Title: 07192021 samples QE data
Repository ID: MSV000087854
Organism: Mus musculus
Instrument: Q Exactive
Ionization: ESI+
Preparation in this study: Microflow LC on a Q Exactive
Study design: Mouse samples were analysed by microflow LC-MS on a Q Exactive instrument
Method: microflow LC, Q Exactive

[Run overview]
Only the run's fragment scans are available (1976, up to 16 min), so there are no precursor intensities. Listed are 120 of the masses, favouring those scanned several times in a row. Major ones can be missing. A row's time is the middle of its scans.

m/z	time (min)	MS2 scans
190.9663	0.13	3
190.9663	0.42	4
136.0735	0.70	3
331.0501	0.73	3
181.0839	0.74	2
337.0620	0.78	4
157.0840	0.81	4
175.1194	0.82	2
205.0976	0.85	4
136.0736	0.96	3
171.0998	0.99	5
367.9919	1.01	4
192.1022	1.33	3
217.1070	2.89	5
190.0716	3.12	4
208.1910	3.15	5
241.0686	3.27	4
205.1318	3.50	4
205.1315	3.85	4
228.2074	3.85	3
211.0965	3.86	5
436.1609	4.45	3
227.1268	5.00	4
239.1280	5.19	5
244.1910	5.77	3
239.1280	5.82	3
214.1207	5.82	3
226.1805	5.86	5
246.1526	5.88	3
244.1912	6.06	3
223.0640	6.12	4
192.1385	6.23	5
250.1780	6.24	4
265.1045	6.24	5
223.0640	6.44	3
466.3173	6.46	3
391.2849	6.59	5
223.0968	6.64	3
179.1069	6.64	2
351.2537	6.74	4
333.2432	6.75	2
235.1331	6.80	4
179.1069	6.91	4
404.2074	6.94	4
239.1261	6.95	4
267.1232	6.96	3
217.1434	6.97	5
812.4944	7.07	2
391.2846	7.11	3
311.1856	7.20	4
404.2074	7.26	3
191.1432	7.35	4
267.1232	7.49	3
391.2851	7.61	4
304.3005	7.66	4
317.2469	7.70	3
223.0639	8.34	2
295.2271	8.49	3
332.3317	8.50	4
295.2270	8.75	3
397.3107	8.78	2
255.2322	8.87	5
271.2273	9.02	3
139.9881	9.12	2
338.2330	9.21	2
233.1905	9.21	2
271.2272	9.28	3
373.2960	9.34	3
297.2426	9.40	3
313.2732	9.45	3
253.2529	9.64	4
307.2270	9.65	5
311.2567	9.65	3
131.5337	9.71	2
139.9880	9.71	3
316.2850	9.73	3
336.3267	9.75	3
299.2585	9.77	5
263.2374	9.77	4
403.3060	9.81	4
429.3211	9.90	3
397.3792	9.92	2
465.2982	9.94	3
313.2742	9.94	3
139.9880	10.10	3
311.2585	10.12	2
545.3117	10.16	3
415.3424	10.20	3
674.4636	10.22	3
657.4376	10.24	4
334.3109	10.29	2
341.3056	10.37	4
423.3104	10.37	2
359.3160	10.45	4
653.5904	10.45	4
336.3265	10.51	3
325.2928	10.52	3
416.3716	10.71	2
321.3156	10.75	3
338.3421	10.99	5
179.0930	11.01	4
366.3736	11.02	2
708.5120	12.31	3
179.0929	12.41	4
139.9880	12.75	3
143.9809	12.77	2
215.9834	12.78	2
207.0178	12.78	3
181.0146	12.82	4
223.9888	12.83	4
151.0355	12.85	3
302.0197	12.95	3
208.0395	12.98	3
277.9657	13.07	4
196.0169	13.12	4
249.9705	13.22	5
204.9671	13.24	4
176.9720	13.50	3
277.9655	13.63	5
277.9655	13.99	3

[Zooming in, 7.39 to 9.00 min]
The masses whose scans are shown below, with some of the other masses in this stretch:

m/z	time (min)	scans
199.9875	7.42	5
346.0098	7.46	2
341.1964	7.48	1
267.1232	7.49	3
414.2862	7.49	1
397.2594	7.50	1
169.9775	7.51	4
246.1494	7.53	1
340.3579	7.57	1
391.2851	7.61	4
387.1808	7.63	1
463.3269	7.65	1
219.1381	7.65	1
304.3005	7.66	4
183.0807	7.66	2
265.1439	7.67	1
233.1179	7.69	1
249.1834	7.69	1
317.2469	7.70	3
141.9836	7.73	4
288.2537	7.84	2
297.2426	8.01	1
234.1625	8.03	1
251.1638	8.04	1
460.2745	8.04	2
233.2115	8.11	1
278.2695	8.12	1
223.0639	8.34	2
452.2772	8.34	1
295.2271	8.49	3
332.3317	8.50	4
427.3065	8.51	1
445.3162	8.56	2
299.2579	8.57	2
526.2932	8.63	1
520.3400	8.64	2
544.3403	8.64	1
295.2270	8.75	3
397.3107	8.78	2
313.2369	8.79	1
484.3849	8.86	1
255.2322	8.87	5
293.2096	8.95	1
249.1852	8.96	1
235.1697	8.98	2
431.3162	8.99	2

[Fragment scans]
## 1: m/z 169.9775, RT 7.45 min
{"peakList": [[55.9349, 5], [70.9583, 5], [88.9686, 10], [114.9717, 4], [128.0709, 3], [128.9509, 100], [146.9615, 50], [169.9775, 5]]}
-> Reads as inorganic or metal-containing ion.

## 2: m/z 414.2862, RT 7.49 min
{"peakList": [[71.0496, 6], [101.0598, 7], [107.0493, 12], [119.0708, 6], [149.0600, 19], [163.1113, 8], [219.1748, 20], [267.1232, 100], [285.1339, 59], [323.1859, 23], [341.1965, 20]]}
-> The ion is C22H40NO6+.
Assigned peaks: m/z 341.1965 C18H29O6+; m/z 285.1339 C14H21O6+; m/z 219.1748 C15H23O+; m/z 163.1113 C11H15O+; m/z 149.0600 C9H9O2+; m/z 119.0708 C5H11O3+; m/z 107.0493 C7H7O+; m/z 101.0598 C5H9O2+; m/z 71.0496 C4H7O+

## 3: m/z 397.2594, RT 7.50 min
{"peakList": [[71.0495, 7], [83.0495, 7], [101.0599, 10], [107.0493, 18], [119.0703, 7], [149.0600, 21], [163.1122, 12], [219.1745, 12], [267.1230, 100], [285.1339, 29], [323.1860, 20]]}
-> Likely CC(C)(C)c1cc(CCC(=O)OCC(CO)(CO)CO)cc(C(C)(C)C)c1O (C22H36O6, [M+H]+). Likely class: Fatty Acyls.
Assigned peaks: m/z 323.1860 C18H27O5+; m/z 285.1339 C14H21O6+; m/z 267.1230 C14H19O5+; m/z 219.1745 C15H23O+; m/z 163.1122 C11H15O+; m/z 149.0600 C9H9O2+; m/z 119.0703 C5H11O3+; m/z 107.0493 C7H7O+ hydroxybenzyl; m/z 101.0599 C5H9O2+; m/z 83.0495 C5H7O+; m/z 71.0495 C4H7O+
Possible structures for C22H36O6 [M+H]+ (probability): 71% CC(C)(C)c1cc(CCC(=O)OCC(CO)(CO)CO)cc(C(C)(C)C)c1O; 3% CC(C)(C)c1cc(CCC(=O)C(O)C(CO)(CO)CO)cc(C(C)(C)C)c1O; 26% something else

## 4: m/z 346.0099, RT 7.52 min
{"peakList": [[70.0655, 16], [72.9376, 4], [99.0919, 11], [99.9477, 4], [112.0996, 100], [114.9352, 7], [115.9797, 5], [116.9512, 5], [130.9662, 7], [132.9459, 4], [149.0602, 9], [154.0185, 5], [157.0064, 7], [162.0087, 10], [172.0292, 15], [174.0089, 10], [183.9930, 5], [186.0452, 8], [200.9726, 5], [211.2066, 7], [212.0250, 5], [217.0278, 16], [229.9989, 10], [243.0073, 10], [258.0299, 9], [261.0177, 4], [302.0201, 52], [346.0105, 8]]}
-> Likely iron adduct ion: FeC10H14N2O8+. A better scan would help confirm this.

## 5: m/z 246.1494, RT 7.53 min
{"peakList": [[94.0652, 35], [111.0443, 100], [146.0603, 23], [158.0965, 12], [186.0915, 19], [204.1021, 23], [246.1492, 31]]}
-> The ion is C15H20NO2+.
Assigned peaks: m/z 246.1492 precursor; m/z 204.1021 C12H14NO2+; m/z 186.0915 C12H12NO+; m/z 158.0965 C11H12N+; m/z 146.0603 C9H8NO+; m/z 111.0443 C6H7O2+; m/z 94.0652 C6H8N+

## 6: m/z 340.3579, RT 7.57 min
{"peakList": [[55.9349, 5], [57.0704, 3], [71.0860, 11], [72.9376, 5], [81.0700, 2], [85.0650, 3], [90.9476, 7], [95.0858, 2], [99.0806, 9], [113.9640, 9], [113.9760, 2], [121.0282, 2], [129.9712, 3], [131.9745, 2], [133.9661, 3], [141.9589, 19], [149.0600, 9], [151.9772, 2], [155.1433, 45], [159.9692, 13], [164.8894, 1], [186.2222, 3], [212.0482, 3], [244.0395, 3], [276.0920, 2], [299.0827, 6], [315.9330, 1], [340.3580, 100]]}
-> The ion is C22H46NO+. A better scan would help confirm this.

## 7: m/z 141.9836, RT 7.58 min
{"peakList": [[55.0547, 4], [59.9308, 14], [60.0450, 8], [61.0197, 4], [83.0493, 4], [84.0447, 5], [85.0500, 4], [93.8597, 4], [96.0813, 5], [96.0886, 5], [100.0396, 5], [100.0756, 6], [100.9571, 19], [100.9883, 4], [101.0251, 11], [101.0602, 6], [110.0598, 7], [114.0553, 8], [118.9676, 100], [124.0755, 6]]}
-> Unknown.

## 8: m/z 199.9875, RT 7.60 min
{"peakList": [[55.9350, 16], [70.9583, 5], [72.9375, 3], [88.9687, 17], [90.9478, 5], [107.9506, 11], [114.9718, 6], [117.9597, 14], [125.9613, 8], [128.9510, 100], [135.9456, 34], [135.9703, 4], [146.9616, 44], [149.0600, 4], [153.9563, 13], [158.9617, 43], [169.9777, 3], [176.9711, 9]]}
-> Reads as inorganic or metal-containing ion.

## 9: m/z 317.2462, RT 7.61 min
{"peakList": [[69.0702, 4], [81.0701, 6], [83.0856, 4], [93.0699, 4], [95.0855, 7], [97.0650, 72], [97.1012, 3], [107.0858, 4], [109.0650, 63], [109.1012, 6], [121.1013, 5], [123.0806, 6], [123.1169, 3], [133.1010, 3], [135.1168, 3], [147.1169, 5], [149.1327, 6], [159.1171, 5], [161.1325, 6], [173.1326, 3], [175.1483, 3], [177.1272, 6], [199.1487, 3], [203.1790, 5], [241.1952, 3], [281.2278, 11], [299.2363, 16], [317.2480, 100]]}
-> Precursor loses H2O to 299.2363. By mass alone: 161.1325 C12H17+, 159.1171 C12H15+, 149.1327 C11H17+, 147.1169 C11H15+, 123.0806 C8H11O+, 121.1013 C9H13+, 109.1012 C8H13+, 109.0650 C7H9O+, 107.0858 C8H11+, 97.0650 C6H9O+, 95.0855 C7H11+, 83.0856 C6H11+, 81.0701 C6H9+, 69.0702 C5H9+.

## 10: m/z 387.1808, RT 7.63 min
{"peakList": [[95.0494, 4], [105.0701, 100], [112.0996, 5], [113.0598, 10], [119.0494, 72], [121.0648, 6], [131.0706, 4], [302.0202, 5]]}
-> Ion C22H27O6+, likely [M+H]+ of C22H26O6; structure open.
Assigned peaks: m/z 121.0648 C8H9O+; m/z 119.0494 C8H7O+; m/z 113.0598 C6H9O2+; m/z 105.0701 C8H9+

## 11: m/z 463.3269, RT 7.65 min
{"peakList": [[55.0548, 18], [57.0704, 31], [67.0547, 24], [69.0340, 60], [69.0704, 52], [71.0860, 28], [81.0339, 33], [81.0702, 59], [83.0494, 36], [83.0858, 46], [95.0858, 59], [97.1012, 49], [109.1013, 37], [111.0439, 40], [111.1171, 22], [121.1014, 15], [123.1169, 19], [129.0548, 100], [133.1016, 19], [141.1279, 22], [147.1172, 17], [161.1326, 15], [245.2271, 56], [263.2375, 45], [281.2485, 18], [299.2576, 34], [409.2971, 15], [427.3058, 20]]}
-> Ion C24H47O8+, likely [M+H]+ of C24H46O8; structure open. Likely class: Fatty Acyls.
Assigned peaks: m/z 427.3058 C24H43O6+; m/z 299.2576 C18H35O3+; m/z 281.2485 C18H33O2+; m/z 245.2271 C18H29+; m/z 161.1326 C12H17+; m/z 147.1172 C11H15+; m/z 141.1279 C9H17O+; m/z 133.1016 C10H13+; m/z 129.0548 C6H9O3+; m/z 123.1169 C9H15+; m/z 121.1014 C9H13+; m/z 111.1171 C8H15+; m/z 111.0439 C6H7O2+; m/z 109.1013 C8H13+; m/z 97.1012 C7H13+; m/z 95.0858 C7H11+; m/z 83.0858 C6H11+; m/z 83.0494 C5H7O+; m/z 81.0702 C6H9+; m/z 81.0339 C5H5O+; m/z 71.0860 C5H11+; m/z 69.0704 C5H9+; m/z 69.0340 C4H5O+; m/z 67.0547 C5H7+; m/z 57.0704 C4H9+; m/z 55.0548 C4H7+
Possible structures for C24H46O8 [M+H]+ (probability): 9% CCCCCCCCC1OC1CCCCCCCC(=O)OCC(O)C(O)C(O)C(O)CO; 7% CCCCCCCCC(O)C(O)CCCCCCCC(=O)OCC(O)C1OCC(O)C1O (in silico); 84% something else

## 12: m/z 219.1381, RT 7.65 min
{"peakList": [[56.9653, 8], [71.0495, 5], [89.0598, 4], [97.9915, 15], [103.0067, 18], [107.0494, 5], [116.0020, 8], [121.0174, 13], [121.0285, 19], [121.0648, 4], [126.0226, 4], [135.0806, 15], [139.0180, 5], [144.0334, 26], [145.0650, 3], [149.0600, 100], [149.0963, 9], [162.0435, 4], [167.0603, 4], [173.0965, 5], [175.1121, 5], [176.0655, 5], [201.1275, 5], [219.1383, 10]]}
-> The ion is C14H19O2+. Possibly formed in the source.
Assigned peaks: m/z 219.1383 precursor; m/z 201.1275 C14H17O+; m/z 175.1121 C12H15O+; m/z 173.0965 C12H13O+; m/z 149.0963 C10H13O+; m/z 149.0600 C9H9O2+; m/z 135.0806 C9H11O+; m/z 121.0648 C8H9O+; m/z 121.0285 C7H5O2+; m/z 107.0494 C7H7O+; m/z 71.0495 C4H7O+

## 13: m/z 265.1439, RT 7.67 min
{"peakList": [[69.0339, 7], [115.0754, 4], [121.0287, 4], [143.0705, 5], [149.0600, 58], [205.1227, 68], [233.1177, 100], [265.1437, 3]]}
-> The ion is C15H21O4+. Likely class: Organooxygen compounds.
Assigned peaks: m/z 265.1437 precursor; m/z 233.1177 C14H17O3+; m/z 205.1227 C13H17O2+; m/z 149.0600 C9H9O2+; m/z 143.0705 C7H11O3+; m/z 121.0287 C7H5O2+; m/z 115.0754 C6H11O2+; m/z 69.0339 C4H5O+

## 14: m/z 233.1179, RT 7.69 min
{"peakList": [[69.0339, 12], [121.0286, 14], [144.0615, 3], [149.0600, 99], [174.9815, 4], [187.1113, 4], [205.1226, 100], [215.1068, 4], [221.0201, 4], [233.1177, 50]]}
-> The ion is C14H17O3+. Likely class: Organooxygen compounds.
Assigned peaks: m/z 233.1177 precursor; m/z 205.1226 C13H17O2+; m/z 187.1113 C13H15O+; m/z 149.0600 C9H9O2+; m/z 121.0286 C7H5O2+; m/z 69.0339 C4H5O+

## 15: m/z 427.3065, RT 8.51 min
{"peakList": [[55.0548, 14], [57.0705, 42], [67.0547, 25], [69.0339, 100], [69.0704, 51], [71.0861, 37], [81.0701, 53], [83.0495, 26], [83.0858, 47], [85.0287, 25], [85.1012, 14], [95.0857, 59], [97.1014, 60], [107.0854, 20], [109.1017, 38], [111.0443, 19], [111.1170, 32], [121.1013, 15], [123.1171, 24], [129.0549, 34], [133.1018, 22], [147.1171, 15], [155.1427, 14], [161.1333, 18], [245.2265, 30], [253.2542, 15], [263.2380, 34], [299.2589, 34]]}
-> The ion is C24H43O6+. Likely class: Fatty Acyls.
Assigned peaks: m/z 299.2589 C18H35O3+; m/z 263.2380 C18H31O+; m/z 245.2265 C18H29+; m/z 161.1333 C12H17+; m/z 155.1427 C10H19O+; m/z 147.1171 C11H15+; m/z 133.1018 C10H13+; m/z 129.0549 C6H9O3+; m/z 123.1171 C9H15+; m/z 121.1013 C9H13+; m/z 111.1170 C8H15+; m/z 111.0443 C6H7O2+; m/z 109.1017 C8H13+; m/z 107.0854 C8H11+; m/z 97.1014 C7H13+; m/z 95.0857 C7H11+; m/z 85.1012 C6H13+; m/z 85.0287 C4H5O2+; m/z 83.0858 C6H11+; m/z 83.0495 C5H7O+; m/z 81.0701 C6H9+; m/z 71.0861 C5H11+; m/z 69.0704 C5H9+; m/z 69.0339 C4H5O+; m/z 67.0547 C5H7+; m/z 57.0705 C4H9+; m/z 55.0548 C4H7+
Possible structures (probability): 9% CCCCCC=CCC=CCCCCCCCC(=O)OC(CO)C1OCC(O)C1O as [M+H]+; 4% CCCCCCC(O)CC=CCCCCCCCC(=O)OC(CO)C1OCC(O)C1O as [M+H-H2O]+; 87% something else

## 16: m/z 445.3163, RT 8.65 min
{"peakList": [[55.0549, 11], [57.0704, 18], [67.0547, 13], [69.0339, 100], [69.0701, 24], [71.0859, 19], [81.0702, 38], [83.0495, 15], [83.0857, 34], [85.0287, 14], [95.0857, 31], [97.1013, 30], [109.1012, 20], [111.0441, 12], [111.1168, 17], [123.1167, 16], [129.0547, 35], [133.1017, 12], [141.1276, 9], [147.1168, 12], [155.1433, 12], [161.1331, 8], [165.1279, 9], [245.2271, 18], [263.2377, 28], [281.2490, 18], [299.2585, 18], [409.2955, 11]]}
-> The ion is C24H45O7+.
Assigned peaks: m/z 409.2955 C24H41O5+; m/z 299.2585 C18H35O3+; m/z 263.2377 C18H31O+; m/z 165.1279 C11H17O+; m/z 161.1331 C12H17+; m/z 155.1433 C10H19O+; m/z 147.1168 C11H15+; m/z 141.1276 C9H17O+; m/z 133.1017 C10H13+; m/z 129.0547 C6H9O3+; m/z 123.1167 C9H15+; m/z 111.1168 C8H15+; m/z 111.0441 C6H7O2+; m/z 109.1012 C8H13+; m/z 97.1013 C7H13+; m/z 95.0857 C7H11+; m/z 85.0287 C4H5O2+; m/z 83.0857 C6H11+; m/z 83.0495 C5H7O+; m/z 81.0702 C6H9+; m/z 71.0859 C5H11+; m/z 69.0701 C5H9+; m/z 69.0339 C4H5O+; m/z 67.0547 C5H7+; m/z 57.0704 C4H9+; m/z 55.0549 C4H7+

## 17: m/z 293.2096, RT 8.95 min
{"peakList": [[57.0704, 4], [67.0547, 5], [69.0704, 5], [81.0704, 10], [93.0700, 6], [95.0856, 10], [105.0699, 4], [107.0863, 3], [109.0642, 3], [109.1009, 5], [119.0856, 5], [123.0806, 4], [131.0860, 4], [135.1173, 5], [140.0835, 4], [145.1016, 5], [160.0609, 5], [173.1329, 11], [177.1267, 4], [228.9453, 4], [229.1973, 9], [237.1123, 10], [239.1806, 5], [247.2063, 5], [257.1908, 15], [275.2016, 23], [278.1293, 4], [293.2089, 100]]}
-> The ion is C16H30NaO3+. Another ion of the same compound would help confirm this.

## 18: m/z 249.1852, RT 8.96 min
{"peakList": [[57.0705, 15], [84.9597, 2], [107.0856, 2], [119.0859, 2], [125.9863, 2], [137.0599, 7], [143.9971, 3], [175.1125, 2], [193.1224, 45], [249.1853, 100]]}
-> The ion is C16H25O2+.
Assigned peaks: m/z 249.1853 precursor; m/z 193.1224 C12H17O2+; m/z 137.0599 C8H9O2+; m/z 57.0705 C4H9+

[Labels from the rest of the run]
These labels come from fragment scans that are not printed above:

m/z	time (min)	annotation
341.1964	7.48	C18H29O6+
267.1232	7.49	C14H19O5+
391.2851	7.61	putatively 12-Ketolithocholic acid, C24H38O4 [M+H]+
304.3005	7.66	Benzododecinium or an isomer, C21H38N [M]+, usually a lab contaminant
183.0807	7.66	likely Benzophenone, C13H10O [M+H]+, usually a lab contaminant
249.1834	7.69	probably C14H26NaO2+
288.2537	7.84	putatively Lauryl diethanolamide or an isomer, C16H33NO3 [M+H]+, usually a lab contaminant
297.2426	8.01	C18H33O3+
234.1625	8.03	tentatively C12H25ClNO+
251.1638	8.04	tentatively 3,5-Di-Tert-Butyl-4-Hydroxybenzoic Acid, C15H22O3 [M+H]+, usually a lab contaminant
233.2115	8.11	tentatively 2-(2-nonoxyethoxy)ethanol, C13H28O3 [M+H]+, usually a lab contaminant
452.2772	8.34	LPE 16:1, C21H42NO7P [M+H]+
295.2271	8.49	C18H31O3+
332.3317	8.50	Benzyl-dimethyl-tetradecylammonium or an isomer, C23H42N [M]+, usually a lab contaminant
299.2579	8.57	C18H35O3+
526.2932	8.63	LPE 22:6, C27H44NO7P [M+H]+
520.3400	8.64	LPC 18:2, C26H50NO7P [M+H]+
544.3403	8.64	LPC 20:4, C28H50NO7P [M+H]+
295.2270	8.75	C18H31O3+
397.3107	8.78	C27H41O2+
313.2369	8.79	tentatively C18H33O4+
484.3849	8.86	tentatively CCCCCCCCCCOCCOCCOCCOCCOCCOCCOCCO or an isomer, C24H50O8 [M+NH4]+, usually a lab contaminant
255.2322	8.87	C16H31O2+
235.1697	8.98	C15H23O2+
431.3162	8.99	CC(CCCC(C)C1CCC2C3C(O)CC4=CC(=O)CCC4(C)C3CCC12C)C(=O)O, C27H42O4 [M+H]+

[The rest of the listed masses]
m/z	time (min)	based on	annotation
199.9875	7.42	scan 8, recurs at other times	probably an inorganic or metal-containing ion (perhaps background, or a peak's tail)
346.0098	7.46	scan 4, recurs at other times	probably an iron adduct ion (perhaps background, or a peak's tail)
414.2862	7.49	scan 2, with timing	probably [M+NH4]+ of the molecule that gives 397.2594 (C22H36O6), usually a lab contaminant
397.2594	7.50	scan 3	likely CC(C)(C)c1cc(CCC(=O)OCC(CO)(CO)CO)cc(C(C)(C)C)c1O, C22H36O6 [M+H]+, usually a lab contaminant
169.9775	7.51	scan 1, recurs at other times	probably an inorganic or metal-containing ion (perhaps background, or a peak's tail)
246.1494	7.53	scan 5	C15H20NO2+
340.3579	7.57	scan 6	probably C22H46NO+
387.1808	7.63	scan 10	probably C22H26O6 [M+H]+
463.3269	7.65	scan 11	probably C24H46O8 [M+H]+
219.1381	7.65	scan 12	C14H19O2+
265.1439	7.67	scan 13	C15H21O4+
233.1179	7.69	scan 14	C14H17O3+
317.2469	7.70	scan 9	unassigned
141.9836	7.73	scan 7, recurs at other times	unassigned (perhaps background, or a peak's tail)
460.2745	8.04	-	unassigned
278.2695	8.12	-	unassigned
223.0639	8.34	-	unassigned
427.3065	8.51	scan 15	C24H43O6+
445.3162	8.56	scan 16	C24H45O7+
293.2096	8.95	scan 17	probably C16H30NaO3+
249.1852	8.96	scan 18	C16H25O2+

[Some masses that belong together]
- At 7.50 min, 2 masses probably come from one molecule, likely CC(C)(C)c1cc(CCC(=O)OCC(CO)(CO)CO)cc(C(C)(C)C)c1O (C22H36O6), usually a lab contaminant: 397.2594 [M+H]+ and 414.2862 [M+NH4]+.